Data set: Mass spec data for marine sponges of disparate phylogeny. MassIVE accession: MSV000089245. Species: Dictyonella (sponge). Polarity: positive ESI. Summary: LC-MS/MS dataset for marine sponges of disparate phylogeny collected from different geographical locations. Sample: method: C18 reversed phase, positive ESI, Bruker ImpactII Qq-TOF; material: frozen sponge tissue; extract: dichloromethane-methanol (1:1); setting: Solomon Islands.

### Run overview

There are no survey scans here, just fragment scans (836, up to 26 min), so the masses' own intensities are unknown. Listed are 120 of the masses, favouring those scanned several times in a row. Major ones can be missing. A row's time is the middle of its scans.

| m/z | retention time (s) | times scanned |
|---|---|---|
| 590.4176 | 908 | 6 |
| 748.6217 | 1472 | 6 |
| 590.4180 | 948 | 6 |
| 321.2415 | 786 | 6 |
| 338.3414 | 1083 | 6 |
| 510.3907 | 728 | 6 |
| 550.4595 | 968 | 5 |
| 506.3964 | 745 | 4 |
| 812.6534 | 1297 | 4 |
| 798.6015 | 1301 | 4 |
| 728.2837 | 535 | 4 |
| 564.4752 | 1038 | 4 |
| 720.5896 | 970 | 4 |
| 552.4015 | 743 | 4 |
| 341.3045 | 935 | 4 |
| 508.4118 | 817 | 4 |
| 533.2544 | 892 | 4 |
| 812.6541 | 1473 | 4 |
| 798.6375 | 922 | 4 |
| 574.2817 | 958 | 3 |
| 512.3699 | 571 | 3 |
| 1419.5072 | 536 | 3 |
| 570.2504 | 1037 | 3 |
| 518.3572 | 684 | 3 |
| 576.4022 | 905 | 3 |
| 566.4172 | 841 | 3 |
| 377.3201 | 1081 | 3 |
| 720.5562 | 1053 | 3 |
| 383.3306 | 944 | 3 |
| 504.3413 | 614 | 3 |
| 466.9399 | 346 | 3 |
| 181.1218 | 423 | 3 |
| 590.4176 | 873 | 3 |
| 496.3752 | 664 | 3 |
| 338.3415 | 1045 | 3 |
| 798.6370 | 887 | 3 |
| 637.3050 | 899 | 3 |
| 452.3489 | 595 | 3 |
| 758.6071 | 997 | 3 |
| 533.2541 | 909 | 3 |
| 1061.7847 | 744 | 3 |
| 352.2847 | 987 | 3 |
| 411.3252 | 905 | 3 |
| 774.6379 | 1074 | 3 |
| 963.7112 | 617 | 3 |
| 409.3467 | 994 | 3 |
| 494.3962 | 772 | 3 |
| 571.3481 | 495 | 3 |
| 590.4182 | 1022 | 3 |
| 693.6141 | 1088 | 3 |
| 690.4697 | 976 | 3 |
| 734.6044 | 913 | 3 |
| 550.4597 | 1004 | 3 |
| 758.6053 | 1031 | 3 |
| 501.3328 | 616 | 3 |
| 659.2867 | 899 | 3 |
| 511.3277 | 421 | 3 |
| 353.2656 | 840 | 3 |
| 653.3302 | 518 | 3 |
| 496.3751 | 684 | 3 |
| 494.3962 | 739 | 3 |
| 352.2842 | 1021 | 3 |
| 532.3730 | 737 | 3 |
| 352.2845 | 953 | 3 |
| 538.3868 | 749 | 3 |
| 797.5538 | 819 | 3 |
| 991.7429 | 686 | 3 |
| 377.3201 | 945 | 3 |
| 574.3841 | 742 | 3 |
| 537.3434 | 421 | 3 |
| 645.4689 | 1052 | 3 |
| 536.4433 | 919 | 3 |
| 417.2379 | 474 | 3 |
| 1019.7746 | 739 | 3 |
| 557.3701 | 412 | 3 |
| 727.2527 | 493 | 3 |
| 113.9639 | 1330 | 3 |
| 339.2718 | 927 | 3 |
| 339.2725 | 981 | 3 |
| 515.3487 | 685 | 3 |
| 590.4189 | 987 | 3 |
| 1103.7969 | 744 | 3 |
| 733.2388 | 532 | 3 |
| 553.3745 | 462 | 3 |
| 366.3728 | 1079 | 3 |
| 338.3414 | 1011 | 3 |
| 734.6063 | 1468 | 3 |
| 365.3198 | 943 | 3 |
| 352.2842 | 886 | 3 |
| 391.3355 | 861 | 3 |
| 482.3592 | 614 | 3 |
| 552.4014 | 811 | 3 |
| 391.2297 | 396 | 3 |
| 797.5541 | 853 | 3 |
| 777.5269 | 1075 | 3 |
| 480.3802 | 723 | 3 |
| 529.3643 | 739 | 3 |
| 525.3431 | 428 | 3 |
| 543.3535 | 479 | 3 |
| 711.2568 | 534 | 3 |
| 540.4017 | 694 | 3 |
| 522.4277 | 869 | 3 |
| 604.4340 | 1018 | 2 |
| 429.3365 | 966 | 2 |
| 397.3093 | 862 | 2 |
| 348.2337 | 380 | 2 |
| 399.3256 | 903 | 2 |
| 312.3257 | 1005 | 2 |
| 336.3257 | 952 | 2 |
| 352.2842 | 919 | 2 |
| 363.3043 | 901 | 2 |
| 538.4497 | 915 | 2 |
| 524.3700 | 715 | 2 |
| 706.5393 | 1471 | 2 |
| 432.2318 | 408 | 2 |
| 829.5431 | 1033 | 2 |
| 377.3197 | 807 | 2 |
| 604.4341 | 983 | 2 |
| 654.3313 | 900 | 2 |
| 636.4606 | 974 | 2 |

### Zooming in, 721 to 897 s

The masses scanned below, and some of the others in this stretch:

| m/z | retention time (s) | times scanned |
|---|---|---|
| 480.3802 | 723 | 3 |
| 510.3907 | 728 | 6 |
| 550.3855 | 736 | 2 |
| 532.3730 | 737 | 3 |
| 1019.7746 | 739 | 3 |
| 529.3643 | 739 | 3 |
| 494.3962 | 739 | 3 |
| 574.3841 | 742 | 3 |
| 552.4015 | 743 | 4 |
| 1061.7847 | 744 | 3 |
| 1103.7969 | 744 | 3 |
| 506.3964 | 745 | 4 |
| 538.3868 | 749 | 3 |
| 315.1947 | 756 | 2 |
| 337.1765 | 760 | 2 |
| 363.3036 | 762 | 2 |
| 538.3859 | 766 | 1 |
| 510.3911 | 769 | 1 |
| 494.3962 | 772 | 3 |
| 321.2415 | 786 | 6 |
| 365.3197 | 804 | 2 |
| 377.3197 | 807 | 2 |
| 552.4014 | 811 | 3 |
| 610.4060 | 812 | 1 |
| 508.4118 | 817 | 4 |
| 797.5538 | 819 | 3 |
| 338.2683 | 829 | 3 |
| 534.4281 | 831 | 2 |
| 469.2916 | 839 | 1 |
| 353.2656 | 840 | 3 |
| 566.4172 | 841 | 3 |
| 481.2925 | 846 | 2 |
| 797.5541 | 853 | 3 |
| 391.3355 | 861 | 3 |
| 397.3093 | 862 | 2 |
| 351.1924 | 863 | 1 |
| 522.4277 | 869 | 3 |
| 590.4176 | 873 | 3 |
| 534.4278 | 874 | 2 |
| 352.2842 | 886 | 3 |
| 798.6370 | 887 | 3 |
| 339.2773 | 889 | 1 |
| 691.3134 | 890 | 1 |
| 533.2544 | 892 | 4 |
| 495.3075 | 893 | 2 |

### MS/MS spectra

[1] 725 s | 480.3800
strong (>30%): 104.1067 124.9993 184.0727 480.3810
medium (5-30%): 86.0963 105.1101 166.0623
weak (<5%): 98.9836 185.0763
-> [M+H]+ of C25H54NO5P; a weak lead is 2-hydroxyicosyl 2-(trimethylazaniumyl)ethyl phosphate, CCCCCCCCCCCCCCCCCCC(O)COP(=O)([O-])OCC[N+](C)(C)C or something close to it.
Possible structures (probability): 2-hydroxyicosyl 2-(trimethylazaniumyl)ethyl phosphate, CCCCCCCCCCCCCCCCCCC(O)COP(=O)([O-])OCC[N+](C)(C)C as [M+H]+, p=0.38 | CCCCCCCCCCCCCCCCOCC(CP(=O)(O)OCC[N+](C)(C)C)OC as [M+H]+, p=0.06 | CCCCCCCCCCCCCCCCCC(CO)COP(=O)(O)OCC[N+](C)(C)C as [M+H]+, p=0.05 | CC(C)CCCCCCCCCCCCCCC(CO)COP(=O)(O)OCC[N+](C)(C)C as [M+H]+, p=0.03 | CCCCCCCCCCCCCCCCCC(COP(=O)([O-])OCC[N+](C)(C)C)OC as [M+H]+ (in silico), p=0.03 | other, p=0.45
Peaks: 86.0963: C5H12N+ | 104.1067: C5H14NO+ | 124.9993: C2H6O4P+ | 166.0623: C5H13NO3P+ | 480.3810: C25H55NO5P+ precursor

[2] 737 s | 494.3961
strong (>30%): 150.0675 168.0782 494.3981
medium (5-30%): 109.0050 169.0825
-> Tentative composition C26H57NO5P+.
Peaks: 109.0050: C2H6O3P+ | 168.0782: C5H15NO3P+ | 494.3981: C26H57NO5P+ precursor

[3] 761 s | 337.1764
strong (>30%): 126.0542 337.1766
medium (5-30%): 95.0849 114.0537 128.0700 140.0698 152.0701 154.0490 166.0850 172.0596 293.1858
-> Ion formula C20H26NaO3+; adduct and structure open. This ion alone may not settle the call.

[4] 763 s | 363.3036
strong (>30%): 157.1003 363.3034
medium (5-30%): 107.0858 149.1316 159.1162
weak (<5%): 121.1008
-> Tentative composition C27H39+. A better scan would help confirm this.
Possible structures for C27H42O2 [M+H-2H2O]+ (probability): CC(C)=CCCC(C)C1CCC2C3=CC=C4CC(O)CC(O)C4(C)C3CCC21C, p=0.15 | CC(C)=CCCC(C)C1CCC2C(C=CC3=C(C)C(O)CC(O)C3)=CCCC21C, p=0.05 | other, p=0.80
Peaks: 107.0858: C8H11+ | 121.1008: C9H13+ | 149.1316: C11H17+ | 157.1003: C12H13+ | 159.1162: C12H15+ | 363.3034: C27H39+ precursor

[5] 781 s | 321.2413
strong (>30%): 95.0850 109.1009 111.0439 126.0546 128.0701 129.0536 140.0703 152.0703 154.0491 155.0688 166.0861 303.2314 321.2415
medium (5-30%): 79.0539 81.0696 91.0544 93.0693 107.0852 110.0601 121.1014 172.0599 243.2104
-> Tentative composition C20H33O3+. This ion alone may not settle the call.

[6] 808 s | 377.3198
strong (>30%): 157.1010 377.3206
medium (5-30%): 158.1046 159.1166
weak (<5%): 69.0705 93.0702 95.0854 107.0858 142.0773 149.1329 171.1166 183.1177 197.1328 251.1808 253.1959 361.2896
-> Tentative composition C28H41+.
Peaks: 69.0705: C5H9+ | 93.0702: C7H9+ | 95.0854: C7H11+ | 107.0858: C8H11+ | 142.0773: C11H10+• | 149.1329: C11H17+ | 157.1010: C12H13+ | 159.1166: C12H15+ | 171.1166: C13H15+ | 197.1328: C15H17+ | 377.3206: C28H41+ precursor

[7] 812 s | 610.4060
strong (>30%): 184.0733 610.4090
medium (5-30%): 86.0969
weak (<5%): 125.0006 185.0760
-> Probably LPC 22:1;O2 or its isomer PC O-22:1;O2, C30H60NO9P, as [M+H]+.
Peaks: 86.0969: C5H12N+ | 610.4090: C30H61NO9P+ precursor

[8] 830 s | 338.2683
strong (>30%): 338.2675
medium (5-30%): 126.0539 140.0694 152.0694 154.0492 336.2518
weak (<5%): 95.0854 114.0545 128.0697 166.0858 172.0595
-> [M+H]+ of C20H35NO3; probably CCCCCCCCCCCCCC(=O)c1c(O)c(C)n(C)c1O or a near isomer.
Possible structures for C20H35NO3 [M+H]+ (probability): CCCCCCCCCCCCCC(=O)c1c(O)c(C)n(C)c1O, p=0.19 | CC(C)CCCCCCCCCCC(O)=C1C(=O)C(C)N(C)C1=O (in silico), p=0.07 | 3-(1-hydroxypentadecylidene)-1-methylpyrrolidine-2,4-dione, CCCCCCCCCCCCCCC(O)=C1C(=O)CN(C)C1=O, p=0.05 | CCC(C)CCCCCCCCCCC(O)=C1C(=O)CN(C)C1=O, p=0.04 | other, p=0.65
Peaks: 95.0854: C7H11+ | 114.0545: C5H8NO2+ | 126.0539: C6H8NO2+ | 128.0697: C6H10NO2+ | 140.0694: C7H10NO2+ | 152.0694: C8H10NO2+ | 154.0492: C7H8NO3+ | 166.0858: C9H12NO2+ | 338.2675: C20H36NO3+ precursor

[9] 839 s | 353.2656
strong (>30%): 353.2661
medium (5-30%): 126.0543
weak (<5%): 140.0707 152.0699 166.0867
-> Ion formula C19H38NaO4+; adduct and structure open. This ion alone may not settle the call.

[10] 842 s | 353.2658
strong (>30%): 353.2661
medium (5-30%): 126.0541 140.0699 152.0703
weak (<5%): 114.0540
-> Ion formula C19H38NaO4+; adduct and structure open. This ion alone may not settle the call.

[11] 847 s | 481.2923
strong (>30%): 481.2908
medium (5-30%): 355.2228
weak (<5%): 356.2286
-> C28H42NaO5+; most likely C28H42O5 as [M+Na]+. No structure assigned.
Peaks: 355.2228: C21H32NaO3+ | 481.2908: C28H42NaO5+ precursor

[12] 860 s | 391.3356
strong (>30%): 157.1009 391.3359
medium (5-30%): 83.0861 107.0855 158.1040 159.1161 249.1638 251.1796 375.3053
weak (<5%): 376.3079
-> Tentative composition C29H43+. This ion alone may not settle the call.
Peaks: 83.0861: C6H11+ | 107.0855: C8H11+ | 157.1009: C12H13+ | 159.1161: C12H15+ | 249.1638: C19H21+ | 251.1796: C19H23+ | 391.3359: C29H43+ precursor

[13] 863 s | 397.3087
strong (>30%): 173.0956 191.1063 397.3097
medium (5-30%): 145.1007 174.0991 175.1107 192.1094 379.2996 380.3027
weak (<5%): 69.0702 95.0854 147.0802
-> C27H41O2+; most likely C27H40O2 as [M+H]+. No structure assigned.
Possible structures for C27H40O2 [M+H]+ (probability): CC(C)=CCCC(C)C1CCC2C3=C(CCC21C)C1(C)CCC(O)CC1=CC3=O (in silico), p=0.13 | other, p=0.87
Peaks: 69.0702: C5H9+ | 95.0854: C7H11+ | 145.1007: C11H13+ | 147.0802: C10H11O+ | 173.0956: C12H13O+ | 175.1107: C12H15O+ | 191.1063: C12H15O2+ | 379.2996: C27H39O+ (H2O lost) | 397.3097: C27H41O2+ precursor

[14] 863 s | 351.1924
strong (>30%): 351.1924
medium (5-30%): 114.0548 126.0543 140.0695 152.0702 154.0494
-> Ion formula C21H28NaO3+; adduct and structure open. This ion alone may not settle the call.

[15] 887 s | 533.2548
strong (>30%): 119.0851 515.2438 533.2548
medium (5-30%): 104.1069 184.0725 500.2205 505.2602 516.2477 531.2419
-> C33H33N4O3+; most likely C33H32N4O3 as [M+H]+. No structure assigned. Class: Tetrapyrroles and derivatives.
Peaks: 104.1069: C5H14NO+ | 119.0851: C9H11+ | 500.2205: C32H28N4O2+• | 505.2602: C32H33N4O2+ (CO lost) | 515.2438: C33H31N4O2+ (H2O lost) | 533.2548: C33H33N4O3+ precursor

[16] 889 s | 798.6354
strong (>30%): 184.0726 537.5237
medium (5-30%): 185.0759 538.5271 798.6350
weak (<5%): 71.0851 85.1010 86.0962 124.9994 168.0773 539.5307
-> [M+H]+ of PC O-38:3, C46H88NO7P (rule-based lipid annotation).
Peaks: 85.1010: C6H13+ | 537.5237: C35H69O3+ | 798.6350: C46H89NO7P+ precursor

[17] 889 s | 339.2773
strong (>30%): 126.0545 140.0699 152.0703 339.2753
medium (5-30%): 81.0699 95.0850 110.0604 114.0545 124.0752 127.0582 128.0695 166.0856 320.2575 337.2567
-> By mass alone: 126.0545 C6H8NO2+, 124.0752 C7H10NO+, 114.0545 C5H8NO2+, 110.0604 C6H8NO+, 95.0850 C7H11+, 81.0699 C6H9+.

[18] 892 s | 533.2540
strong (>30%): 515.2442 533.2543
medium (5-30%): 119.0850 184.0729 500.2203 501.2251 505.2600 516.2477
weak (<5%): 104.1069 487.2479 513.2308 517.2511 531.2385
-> Tentative composition C33H33N4O3+.
Peaks: 104.1069: C5H14NO+ | 119.0850: C9H11+ | 487.2479: C32H31N4O+ (CH2O2 lost) | 500.2203: C32H28N4O2+• | 505.2600: C32H33N4O2+ (CO lost) | 515.2442: C33H31N4O2+ (H2O lost) | 533.2543: C33H33N4O3+ precursor

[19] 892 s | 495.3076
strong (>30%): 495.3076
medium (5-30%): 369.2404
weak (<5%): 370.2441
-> Tentative composition C29H44NaO5+. Class: Steroids and steroid derivatives.

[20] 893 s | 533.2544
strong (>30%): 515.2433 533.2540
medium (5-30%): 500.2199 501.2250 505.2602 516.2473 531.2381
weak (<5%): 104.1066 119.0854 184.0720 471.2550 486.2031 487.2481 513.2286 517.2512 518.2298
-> Tentative composition C33H33N4O3+.
Peaks: 104.1066: C5H14NO+ | 119.0854: C9H11+ | 471.2550: C32H31N4+ (CH2O3 lost) | 487.2481: C32H31N4O+ (CH2O2 lost) | 500.2199: C32H28N4O2+• | 505.2602: C32H33N4O2+ (CO lost) | 515.2433: C33H31N4O2+ (H2O lost) | 533.2540: C33H33N4O3+ precursor

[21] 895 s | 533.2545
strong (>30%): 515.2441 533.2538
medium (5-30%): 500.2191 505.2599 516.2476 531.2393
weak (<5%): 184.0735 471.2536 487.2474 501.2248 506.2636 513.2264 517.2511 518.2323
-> Tentative composition C33H33N4O3+.
Peaks: 471.2536: C32H31N4+ (CH2O3 lost) | 487.2474: C32H31N4O+ (CH2O2 lost) | 500.2191: C32H28N4O2+• | 505.2599: C32H33N4O2+ (CO lost) | 515.2441: C33H31N4O2+ (H2O lost) | 533.2538: C33H33N4O3+ precursor

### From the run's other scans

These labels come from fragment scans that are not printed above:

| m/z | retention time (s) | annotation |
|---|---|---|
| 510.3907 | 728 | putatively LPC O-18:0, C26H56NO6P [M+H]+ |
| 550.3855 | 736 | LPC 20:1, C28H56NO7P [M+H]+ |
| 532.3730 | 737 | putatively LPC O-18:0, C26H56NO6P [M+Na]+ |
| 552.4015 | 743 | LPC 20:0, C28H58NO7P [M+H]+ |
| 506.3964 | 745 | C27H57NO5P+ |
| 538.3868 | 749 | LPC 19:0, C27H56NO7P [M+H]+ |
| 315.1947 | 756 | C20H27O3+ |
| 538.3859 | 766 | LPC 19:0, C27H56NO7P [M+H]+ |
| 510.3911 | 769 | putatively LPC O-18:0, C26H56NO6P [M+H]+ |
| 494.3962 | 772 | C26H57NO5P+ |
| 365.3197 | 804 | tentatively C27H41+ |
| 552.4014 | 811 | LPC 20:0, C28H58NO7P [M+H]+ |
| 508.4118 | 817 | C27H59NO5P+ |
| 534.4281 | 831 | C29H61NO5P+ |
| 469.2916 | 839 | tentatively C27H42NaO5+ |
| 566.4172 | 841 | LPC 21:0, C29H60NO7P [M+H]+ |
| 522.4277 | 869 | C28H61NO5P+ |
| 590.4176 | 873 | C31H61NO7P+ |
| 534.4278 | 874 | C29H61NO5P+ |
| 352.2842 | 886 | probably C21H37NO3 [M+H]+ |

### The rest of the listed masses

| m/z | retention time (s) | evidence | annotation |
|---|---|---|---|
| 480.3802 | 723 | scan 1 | tentatively 2-hydroxyicosyl 2-(trimethylazaniumyl)ethyl phosphate or an isomer, C25H54NO5P [M+H]+ |
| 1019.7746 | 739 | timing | probably [2M+H]+ of the molecule that gives 532.3730 (putatively LPC O-18:0) |
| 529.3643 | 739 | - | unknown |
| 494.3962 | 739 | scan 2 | tentatively C26H57NO5P+ |
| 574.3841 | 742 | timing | probably [M+Na]+ of the molecule that gives 552.4015 (LPC 20:0) |
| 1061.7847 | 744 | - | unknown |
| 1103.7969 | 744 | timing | probably [2M+H]+ of the molecule that gives 552.4015 (LPC 20:0) |
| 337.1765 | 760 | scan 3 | probably C20H26NaO3+ |
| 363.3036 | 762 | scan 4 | tentatively C27H39+ |
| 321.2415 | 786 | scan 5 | tentatively C20H33O3+ |
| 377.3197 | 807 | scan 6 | tentatively C28H41+ |
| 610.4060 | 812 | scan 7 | likely LPC 22:1;O2 or its isomer PC O-22:1;O2, C30H60NO9P [M+H]+ |
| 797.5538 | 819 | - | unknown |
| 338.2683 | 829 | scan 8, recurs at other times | likely CCCCCCCCCCCCCC(=O)c1c(O)c(C)n(C)c1O or an isomer, C20H35NO3 [M+H]+ (perhaps background, or a peak's tail) |
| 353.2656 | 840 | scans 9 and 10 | probably C19H38NaO4+ |
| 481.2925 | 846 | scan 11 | probably C28H42O5 [M+Na]+ |
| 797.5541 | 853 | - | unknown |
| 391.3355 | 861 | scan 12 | tentatively C29H43+ |
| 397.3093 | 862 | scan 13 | probably C27H40O2 [M+H]+ |
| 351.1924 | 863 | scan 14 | probably C21H28NaO3+ |
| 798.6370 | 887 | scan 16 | PC O-38:3, C46H88NO7P [M+H]+ |
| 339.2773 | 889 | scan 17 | unknown |
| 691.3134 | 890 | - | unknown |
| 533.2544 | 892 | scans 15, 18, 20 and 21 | probably C33H32N4O3 [M+H]+ |
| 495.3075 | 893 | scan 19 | tentatively C29H44NaO5+ |

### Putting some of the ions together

- At 737 s, 2 masses probably come from one molecule, putatively LPC O-18:0 (C26H56NO6P): 532.3730 [M+Na]+ and 1019.7746 [2M+H]+.
- At 743 s, 3 masses probably come from one molecule, LPC 20:0 (C28H58NO7P): 552.4015 [M+H]+, 574.3841 [M+Na]+ and 1103.7969 [2M+H]+.